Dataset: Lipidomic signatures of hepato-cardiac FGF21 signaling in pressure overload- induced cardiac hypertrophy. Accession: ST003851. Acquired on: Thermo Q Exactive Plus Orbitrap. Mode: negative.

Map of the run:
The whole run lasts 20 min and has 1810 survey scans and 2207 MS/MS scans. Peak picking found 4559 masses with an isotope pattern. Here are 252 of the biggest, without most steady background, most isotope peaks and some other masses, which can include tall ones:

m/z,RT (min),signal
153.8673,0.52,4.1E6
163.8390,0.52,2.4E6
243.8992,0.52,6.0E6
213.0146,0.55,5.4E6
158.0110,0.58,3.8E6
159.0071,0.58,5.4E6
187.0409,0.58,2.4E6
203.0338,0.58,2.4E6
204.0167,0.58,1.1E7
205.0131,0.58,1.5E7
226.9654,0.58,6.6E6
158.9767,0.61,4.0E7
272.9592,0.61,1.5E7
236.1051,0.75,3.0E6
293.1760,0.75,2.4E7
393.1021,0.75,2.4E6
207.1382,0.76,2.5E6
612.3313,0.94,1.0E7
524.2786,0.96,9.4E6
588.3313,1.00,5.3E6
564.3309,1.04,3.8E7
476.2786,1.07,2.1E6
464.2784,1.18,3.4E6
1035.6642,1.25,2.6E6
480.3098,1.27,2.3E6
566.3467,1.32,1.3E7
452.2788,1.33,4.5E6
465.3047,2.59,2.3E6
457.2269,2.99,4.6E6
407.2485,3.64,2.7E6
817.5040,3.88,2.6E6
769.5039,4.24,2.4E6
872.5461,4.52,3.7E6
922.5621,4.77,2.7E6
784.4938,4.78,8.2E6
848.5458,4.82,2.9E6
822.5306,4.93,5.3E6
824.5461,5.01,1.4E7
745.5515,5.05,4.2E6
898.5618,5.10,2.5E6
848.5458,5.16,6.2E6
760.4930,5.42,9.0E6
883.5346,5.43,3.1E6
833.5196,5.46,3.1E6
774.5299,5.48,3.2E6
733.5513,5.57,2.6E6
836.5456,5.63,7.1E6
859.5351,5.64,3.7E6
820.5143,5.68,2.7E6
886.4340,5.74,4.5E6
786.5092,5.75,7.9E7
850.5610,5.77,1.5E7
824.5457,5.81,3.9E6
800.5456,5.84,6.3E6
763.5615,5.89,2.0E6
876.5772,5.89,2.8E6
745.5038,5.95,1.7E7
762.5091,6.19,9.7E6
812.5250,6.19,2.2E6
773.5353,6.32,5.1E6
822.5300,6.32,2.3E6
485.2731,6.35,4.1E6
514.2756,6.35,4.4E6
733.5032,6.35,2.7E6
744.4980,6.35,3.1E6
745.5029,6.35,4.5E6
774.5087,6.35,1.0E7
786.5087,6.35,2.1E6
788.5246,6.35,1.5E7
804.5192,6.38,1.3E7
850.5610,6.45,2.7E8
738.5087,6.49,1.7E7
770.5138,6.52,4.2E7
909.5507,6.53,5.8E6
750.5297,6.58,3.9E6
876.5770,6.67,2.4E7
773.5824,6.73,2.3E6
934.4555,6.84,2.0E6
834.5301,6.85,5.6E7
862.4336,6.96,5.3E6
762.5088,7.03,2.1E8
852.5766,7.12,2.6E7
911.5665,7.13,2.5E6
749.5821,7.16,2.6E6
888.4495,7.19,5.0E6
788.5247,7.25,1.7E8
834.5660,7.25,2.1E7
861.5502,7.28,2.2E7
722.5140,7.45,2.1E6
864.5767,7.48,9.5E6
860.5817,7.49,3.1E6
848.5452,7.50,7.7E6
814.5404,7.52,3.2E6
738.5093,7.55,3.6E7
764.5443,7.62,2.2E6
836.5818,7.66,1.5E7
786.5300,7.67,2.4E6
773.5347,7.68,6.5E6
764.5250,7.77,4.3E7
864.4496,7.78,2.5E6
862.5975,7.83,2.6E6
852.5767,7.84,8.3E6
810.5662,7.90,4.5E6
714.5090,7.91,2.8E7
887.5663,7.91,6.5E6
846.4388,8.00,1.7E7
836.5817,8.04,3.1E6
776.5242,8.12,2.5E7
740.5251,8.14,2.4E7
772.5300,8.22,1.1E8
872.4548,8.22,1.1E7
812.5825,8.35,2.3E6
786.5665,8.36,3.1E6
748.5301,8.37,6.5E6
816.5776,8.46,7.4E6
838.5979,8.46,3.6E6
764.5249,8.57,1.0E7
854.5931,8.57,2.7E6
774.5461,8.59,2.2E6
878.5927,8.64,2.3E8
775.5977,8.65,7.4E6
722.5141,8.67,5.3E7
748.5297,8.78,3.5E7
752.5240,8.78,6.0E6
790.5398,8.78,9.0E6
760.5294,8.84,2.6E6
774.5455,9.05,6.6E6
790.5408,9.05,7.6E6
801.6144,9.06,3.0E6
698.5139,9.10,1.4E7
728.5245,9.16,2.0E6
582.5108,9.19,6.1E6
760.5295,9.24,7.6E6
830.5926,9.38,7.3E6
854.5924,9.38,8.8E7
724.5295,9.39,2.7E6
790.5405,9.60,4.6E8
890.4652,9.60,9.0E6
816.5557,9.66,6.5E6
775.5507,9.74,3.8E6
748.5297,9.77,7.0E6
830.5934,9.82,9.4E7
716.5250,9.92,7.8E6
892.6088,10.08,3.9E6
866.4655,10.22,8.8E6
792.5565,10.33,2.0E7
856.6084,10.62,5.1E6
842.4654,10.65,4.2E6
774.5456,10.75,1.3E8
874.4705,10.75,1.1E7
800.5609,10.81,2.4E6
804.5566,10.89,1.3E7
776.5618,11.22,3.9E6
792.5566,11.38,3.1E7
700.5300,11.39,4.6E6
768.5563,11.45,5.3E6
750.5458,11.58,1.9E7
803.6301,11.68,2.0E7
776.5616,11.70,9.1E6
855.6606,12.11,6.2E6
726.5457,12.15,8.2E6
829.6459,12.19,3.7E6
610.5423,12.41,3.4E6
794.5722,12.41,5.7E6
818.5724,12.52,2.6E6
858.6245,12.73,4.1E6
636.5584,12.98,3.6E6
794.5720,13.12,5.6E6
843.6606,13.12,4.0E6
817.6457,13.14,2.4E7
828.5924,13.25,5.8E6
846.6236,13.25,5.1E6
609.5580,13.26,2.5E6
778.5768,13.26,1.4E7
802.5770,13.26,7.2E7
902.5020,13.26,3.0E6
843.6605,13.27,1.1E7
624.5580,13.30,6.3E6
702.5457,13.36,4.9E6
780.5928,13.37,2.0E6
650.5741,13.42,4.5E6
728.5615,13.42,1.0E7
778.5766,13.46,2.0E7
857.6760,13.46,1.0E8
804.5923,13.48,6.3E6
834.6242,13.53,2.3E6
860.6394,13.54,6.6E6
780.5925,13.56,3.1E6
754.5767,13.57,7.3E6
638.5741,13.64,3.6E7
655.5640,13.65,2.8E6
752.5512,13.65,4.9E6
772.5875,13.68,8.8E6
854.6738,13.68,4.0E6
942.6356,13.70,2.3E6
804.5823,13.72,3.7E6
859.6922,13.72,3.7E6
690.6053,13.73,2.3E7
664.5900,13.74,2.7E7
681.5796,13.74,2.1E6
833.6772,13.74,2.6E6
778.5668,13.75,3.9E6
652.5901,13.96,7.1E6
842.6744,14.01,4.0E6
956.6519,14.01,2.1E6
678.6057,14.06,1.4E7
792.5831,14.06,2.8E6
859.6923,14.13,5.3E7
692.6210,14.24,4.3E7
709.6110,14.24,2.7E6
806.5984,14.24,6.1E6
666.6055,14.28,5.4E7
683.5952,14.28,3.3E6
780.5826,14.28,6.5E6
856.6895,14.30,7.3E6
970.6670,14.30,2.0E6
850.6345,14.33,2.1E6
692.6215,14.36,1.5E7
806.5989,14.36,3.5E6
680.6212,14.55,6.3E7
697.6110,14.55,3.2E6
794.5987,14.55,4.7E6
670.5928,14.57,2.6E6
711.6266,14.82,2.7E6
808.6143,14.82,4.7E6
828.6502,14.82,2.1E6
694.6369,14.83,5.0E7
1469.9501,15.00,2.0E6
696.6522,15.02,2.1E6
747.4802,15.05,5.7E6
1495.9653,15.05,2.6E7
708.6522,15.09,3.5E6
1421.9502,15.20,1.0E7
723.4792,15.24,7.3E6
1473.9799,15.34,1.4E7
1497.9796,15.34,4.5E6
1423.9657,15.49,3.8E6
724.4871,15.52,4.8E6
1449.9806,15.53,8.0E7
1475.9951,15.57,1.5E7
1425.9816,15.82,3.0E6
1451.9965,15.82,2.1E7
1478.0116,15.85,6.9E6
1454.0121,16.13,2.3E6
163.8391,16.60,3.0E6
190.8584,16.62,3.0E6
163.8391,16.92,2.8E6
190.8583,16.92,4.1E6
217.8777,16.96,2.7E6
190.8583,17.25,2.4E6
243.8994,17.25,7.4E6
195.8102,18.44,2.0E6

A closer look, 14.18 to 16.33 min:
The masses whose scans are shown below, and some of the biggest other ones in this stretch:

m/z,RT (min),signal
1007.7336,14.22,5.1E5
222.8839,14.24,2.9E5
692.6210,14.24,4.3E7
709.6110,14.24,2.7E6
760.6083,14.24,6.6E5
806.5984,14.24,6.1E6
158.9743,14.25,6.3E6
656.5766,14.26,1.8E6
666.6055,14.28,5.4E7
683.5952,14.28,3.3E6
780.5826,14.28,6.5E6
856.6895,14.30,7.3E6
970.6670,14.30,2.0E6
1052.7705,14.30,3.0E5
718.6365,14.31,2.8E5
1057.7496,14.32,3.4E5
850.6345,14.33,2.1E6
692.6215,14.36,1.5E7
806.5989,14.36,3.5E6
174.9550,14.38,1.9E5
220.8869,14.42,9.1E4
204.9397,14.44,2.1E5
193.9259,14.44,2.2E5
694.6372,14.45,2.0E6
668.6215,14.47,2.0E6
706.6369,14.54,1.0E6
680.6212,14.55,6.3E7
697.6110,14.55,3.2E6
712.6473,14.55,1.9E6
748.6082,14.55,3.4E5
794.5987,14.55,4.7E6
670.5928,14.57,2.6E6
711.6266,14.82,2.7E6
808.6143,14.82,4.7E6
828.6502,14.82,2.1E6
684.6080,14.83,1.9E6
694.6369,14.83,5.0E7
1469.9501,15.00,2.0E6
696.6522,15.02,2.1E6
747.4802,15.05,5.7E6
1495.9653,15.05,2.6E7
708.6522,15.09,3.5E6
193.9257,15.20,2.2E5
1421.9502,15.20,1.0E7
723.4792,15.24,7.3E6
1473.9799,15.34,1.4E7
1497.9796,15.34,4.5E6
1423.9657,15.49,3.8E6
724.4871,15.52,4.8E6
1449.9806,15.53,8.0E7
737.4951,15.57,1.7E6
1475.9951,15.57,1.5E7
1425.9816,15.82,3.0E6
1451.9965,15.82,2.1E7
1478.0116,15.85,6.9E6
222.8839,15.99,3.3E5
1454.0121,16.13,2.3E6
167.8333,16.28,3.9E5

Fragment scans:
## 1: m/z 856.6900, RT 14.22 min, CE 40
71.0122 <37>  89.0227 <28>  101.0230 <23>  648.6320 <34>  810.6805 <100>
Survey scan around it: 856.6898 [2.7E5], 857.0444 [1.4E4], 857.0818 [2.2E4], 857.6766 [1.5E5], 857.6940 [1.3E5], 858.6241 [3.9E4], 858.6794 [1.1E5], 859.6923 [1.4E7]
[M+HCOO]- of HexCer 42:1;O2, C48H93NO8.

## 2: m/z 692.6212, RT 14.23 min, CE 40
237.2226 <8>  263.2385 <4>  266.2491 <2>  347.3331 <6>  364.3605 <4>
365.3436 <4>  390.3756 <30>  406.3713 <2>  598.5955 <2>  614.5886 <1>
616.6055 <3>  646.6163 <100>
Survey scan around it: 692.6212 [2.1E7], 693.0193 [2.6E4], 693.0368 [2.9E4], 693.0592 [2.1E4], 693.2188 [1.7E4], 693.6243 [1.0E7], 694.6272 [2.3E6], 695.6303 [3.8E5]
Ion formula C43H82NO5-; adduct and structure open.

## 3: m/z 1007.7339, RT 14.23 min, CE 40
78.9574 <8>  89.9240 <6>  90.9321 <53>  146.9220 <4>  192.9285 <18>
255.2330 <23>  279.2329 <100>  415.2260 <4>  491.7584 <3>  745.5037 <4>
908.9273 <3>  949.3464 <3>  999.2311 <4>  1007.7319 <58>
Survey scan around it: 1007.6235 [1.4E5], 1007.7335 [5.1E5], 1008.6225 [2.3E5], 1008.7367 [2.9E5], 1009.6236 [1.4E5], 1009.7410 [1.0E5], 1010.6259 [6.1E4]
C58H104O11P-; most likely C58H105O11P as [M-H]-. No structure assigned. (p = 0.84).
Assigned peaks: 1007.7319 C58H104O11P- precursor | 745.5037 C40H74O10P- | 415.2260 C21H36O6P- | 279.2329 C18H31O2- | 255.2330 C16H31O2-
Structure candidates for C58H105O11P [M-H]-, most likely first: CCCCCC=CCC=CCCCCCCCC(=O)OC(CO)COP(=O)(O)OCC(COC(=O)CCCCCCCCCCCCCCC)OC(=O)CCCCCCCC=CCC=CCCCCC 0.21 | CCCCCC=CCC=CCCCCCCCC(=O)OCC(COP(=O)(O)OCC(CO)OC(=O)CCCCCCCCCCCCCCC)OC(=O)CCCCCCCC=CCC=CCCCCC 0.21 | CCCCCC=CCC=CCCCCCCCCCC(=O)OC(COC(=O)CCCCCCCCCCCCC)COP(=O)(O)OCC(CO)OC(=O)CCCCCCCC=CCC=CCCCCC 0.04 | CCCCCC=CCC=CCCCCCCCC(=O)OCC(COP(=O)(O)OCC(O)COC(=O)CCCCCCCCCCCCCCC)OC(=O)CCCCCCCC=CCC=CCCCCC (in silico) 0.03 | something else 0.51

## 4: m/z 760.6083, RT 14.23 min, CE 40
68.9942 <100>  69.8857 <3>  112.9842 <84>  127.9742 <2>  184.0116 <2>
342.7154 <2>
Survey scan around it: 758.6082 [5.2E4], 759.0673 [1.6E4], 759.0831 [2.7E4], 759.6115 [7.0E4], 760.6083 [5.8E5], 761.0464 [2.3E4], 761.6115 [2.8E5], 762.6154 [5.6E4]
Comes out with scan 2, and together they fit one molecule, C42H81NO3, as [M+HCOO]- there and [M+HCOO+HCOONa]- here. The ion is then C44H83NNaO7-.

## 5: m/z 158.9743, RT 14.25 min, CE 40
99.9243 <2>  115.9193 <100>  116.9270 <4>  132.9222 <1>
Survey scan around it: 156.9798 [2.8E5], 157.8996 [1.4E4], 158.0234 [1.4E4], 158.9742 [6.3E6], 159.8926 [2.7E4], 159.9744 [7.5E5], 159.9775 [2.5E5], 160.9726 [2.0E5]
Reads as inorganic or metal-containing ion. (p = 0.80)

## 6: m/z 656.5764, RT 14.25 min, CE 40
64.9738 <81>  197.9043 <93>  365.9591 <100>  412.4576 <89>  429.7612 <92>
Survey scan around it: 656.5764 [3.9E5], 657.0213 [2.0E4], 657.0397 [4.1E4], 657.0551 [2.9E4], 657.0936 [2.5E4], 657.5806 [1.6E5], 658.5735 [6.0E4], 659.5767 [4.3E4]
Reads as inorganic or metal-containing ion. (p = 0.65)

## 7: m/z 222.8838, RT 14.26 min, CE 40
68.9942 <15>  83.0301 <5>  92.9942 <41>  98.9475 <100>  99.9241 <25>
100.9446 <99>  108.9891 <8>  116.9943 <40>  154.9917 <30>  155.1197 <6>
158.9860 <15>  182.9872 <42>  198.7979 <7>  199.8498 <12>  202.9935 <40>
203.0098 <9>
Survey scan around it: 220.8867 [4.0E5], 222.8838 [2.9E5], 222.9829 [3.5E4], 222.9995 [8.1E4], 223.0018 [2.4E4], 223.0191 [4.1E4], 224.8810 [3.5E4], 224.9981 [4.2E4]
Reads as inorganic or metal-containing ion. (p = 0.80)

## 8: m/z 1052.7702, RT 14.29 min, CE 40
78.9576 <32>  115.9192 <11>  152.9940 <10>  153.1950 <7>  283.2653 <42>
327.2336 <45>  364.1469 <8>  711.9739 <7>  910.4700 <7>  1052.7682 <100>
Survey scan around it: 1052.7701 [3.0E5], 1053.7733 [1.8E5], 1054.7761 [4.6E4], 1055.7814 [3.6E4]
C63H107NO9P-; most likely C63H108NO9P as [M-H]-. No structure assigned.

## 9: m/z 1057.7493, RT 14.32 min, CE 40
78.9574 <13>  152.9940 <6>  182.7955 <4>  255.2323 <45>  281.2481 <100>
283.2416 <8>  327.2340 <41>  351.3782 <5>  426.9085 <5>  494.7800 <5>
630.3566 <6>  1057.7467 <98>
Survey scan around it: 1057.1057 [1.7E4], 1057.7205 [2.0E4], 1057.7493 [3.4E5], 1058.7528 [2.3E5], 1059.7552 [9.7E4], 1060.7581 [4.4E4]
C62H106O11P-; most likely C62H107O11P as [M-H]-. No structure assigned. (p = 0.94). Class: Glycerophospholipids.
Assigned peaks: 1057.7467 C62H106O11P- precursor | 281.2481 C18H33O2- | 255.2323 C16H31O2-
Structure candidates for C62H107O11P [M-H]-, most likely first: CCC=CCC=CCC=CCC=CCC=CCC=CCCC(=O)OC(COC(=O)CCCCCCCC=CCCCCCCCC)COP(=O)(O)OCC(CO)OC(=O)CCCCCCCCCCCCCCC 0.23 | CCC=CCC=CCC=CCC=CCC=CCC=CCCC(=O)OC(COC(=O)CCCCCCCCCCCCCCC)COP(=O)(O)OCC(CO)OC(=O)CCCCCCCC=CCCCCCCCC 0.19 | CCC=CCC=CCC=CCC=CCC=CCC=CCCC(=O)OCC(COP(=O)(O)OCC(CO)OC(=O)CCCCCCCCCCCCCCC)OC(=O)CCCCCCCC=CCCCCCCCC 0.05 | something else 0.53

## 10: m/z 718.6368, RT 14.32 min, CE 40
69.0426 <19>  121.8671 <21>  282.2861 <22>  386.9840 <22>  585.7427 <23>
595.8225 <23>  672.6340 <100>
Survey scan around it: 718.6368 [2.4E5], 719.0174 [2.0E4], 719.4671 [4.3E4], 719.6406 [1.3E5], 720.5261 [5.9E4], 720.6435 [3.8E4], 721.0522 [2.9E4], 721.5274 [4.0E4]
Tentative composition C45H84NO5-. A better scan would help confirm this.

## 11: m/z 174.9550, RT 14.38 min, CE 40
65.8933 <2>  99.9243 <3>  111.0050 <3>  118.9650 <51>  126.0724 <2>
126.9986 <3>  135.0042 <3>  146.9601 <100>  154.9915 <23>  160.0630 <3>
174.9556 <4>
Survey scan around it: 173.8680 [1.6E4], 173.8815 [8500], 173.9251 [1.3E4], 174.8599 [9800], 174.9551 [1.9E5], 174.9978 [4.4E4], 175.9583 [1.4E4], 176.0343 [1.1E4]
Reads as inorganic or metal-containing ion. (p = 0.80)

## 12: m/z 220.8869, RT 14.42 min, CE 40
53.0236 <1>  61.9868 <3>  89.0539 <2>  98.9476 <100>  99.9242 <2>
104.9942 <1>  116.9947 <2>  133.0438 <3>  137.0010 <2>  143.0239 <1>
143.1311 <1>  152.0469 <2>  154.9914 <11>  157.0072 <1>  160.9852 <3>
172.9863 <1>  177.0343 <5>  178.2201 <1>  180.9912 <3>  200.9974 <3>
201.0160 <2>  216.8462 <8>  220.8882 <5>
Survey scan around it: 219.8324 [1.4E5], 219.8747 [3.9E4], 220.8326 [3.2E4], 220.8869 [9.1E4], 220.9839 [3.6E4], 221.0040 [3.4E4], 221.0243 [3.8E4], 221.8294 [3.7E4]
Reads as inorganic or metal-containing ion. (p = 0.80) The spectrum may be mixed.

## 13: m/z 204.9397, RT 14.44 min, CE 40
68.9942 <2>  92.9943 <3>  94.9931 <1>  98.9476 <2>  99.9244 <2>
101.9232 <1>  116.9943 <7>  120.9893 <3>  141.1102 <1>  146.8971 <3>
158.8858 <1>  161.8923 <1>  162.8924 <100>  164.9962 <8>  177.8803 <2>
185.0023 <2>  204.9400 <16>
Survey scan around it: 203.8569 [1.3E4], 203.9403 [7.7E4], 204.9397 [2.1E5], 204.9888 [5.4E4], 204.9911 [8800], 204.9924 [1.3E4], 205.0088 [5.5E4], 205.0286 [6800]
Reads as inorganic or metal-containing ion. (p = 0.80)

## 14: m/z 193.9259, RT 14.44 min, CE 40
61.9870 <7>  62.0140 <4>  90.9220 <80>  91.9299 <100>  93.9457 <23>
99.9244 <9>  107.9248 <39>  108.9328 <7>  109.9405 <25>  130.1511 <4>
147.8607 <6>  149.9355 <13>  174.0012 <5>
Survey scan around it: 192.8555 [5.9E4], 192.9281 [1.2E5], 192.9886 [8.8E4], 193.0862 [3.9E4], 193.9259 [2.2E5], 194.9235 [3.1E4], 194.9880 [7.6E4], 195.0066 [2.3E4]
Reads as inorganic or metal-containing ion. (p = 0.80)

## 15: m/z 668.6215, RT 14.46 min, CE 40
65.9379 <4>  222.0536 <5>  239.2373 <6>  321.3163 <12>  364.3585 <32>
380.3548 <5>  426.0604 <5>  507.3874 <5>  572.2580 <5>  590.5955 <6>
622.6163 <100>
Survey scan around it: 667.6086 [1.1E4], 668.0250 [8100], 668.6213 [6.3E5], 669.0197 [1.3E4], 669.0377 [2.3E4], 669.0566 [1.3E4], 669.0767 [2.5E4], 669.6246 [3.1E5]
Ion formula C41H82NO5-; adduct and structure open.

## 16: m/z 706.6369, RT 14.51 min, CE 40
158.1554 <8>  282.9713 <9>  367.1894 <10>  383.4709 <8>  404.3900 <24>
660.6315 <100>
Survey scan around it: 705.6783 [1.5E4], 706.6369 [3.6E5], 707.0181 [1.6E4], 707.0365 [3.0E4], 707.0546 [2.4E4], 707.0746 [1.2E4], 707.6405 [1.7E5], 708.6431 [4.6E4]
Ion formula C44H84NO5-; adduct and structure open.

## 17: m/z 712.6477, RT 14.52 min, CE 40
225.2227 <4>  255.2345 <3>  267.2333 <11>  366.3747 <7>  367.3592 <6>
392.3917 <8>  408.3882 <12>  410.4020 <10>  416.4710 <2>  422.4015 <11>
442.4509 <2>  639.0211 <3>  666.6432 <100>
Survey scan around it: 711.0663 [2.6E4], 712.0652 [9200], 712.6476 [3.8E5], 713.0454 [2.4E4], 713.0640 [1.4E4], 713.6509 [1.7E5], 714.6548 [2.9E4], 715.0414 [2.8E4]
Tentative composition C43H86NO6-. This spectrum alone may not be enough to confirm it.

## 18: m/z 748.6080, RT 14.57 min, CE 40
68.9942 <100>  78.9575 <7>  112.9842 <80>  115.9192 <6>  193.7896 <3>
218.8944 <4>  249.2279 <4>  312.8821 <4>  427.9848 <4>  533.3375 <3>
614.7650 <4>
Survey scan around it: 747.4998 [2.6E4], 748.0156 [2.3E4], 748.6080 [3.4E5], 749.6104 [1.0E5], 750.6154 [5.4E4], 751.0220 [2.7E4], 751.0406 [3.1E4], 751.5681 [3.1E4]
Ion formula C43H81F3NO5-; adduct and structure open. Another ion of the same compound would help confirm this. Some main peaks are unassigned, so the spectrum may be mixed.

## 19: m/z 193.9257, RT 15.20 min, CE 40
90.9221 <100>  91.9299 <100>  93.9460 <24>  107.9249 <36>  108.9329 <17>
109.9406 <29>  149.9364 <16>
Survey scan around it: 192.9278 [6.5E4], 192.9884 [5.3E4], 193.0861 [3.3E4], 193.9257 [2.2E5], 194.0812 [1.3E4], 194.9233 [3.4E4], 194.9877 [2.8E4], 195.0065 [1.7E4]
Reads as inorganic or metal-containing ion. (p = 0.80)

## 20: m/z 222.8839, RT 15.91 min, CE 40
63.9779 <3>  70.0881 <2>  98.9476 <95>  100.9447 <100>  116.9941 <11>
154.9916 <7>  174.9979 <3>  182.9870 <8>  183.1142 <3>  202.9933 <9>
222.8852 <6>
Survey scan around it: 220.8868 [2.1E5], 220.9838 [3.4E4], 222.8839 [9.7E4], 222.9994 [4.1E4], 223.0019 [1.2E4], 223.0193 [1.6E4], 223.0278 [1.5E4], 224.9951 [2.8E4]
Reads as inorganic or metal-containing ion. (p = 0.80)

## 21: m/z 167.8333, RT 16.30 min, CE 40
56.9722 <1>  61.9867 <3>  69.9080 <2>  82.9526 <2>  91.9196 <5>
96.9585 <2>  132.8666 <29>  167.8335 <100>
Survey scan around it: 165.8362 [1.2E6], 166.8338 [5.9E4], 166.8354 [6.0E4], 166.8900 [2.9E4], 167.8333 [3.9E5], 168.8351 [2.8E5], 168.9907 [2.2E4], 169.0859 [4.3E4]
Reads as inorganic or metal-containing ion. (p = 0.80)

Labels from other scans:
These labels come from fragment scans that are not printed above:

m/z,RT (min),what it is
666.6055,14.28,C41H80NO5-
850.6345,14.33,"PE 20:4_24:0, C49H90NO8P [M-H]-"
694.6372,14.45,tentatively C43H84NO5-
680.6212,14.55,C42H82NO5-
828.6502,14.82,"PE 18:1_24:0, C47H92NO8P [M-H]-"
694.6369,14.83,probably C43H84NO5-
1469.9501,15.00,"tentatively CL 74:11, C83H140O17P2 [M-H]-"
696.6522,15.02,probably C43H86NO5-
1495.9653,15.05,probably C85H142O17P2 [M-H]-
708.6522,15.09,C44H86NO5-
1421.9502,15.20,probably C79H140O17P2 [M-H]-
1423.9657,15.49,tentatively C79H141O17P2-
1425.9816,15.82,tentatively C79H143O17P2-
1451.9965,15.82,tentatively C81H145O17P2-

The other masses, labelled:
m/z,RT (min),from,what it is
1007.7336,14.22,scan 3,probably C58H105O11P [M-H]-
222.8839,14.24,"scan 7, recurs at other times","probably an inorganic or metal-containing ion (perhaps background, or a peak's tail)"
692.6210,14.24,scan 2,probably C43H82NO5-
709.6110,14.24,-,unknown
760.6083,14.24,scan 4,probably C44H83NNaO7- (the spectrum may be mixed)
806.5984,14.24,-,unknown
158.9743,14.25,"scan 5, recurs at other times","probably an inorganic or metal-containing ion (perhaps background, or a peak's tail)"
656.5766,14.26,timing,probably [M+Cl]- of the molecule that gives 666.6055 (C40H79NO3)
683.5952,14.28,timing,probably [M+NO3]- of the molecule that gives 666.6055 (C40H79NO3)
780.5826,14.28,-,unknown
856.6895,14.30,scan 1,"likely HexCer 42:1;O2, C48H93NO8 [M+HCOO]-"
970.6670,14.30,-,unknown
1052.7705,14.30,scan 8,probably C63H108NO9P [M-H]-
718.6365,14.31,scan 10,tentatively C45H84NO5-
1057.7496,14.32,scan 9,probably C62H107O11P [M-H]-
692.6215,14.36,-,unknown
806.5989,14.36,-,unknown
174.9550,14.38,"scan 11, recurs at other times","probably an inorganic or metal-containing ion (perhaps background, or a peak's tail)"
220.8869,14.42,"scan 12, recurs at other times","probably an inorganic or metal-containing ion (perhaps background, or a peak's tail)"
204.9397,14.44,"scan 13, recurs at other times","probably an inorganic or metal-containing ion (perhaps background, or a peak's tail)"
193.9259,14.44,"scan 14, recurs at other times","probably an inorganic or metal-containing ion (perhaps background, or a peak's tail)"
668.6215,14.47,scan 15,probably C41H82NO5-
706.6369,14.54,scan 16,probably C44H84NO5-
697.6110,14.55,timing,probably [M+NO3]- of the molecule that gives 680.6212 (C41H81NO3)
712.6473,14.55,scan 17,tentatively C43H86NO6-
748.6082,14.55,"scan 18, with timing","probably C43H81F3NO5- (the spectrum may be mixed), though it may just be [M+HCOO+HCOONa]- of the molecule that gives 680.6212 (C41H81NO3)"
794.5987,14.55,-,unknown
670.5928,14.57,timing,probably [M+Cl]- of the molecule that gives 680.6212 (C41H81NO3)
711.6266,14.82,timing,probably [M+NO3]- of the molecule that gives 694.6369 (C42H83NO3)
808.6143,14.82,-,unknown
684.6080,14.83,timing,probably [M+Cl]- of the molecule that gives 694.6369 (C42H83NO3)
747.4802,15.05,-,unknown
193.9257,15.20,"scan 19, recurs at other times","probably an inorganic or metal-containing ion (perhaps background, or a peak's tail)"
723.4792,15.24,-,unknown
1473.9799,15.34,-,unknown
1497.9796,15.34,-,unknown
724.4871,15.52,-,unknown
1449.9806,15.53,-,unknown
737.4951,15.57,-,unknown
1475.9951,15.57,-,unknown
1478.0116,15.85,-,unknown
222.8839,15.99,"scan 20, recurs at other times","probably an inorganic or metal-containing ion (perhaps background, or a peak's tail)"
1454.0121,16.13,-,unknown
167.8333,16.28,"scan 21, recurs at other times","probably an inorganic or metal-containing ion (perhaps background, or a peak's tail)"

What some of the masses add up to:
- At 14.28 min, 3 masses probably come from one molecule, C40H79NO3: 666.6055 [M+HCOO]-, 656.5766 [M+Cl]- and 683.5952 [M+NO3]-.
- At 14.55 min, 3 masses probably come from one molecule, C41H81NO3: 680.6212 [M+HCOO]-, 670.5928 [M+Cl]- and 697.6110 [M+NO3]-.
- At 14.83 min, 3 masses probably come from one molecule, C42H83NO3: 694.6369 [M+HCOO]-, 684.6080 [M+Cl]- and 711.6266 [M+NO3]-.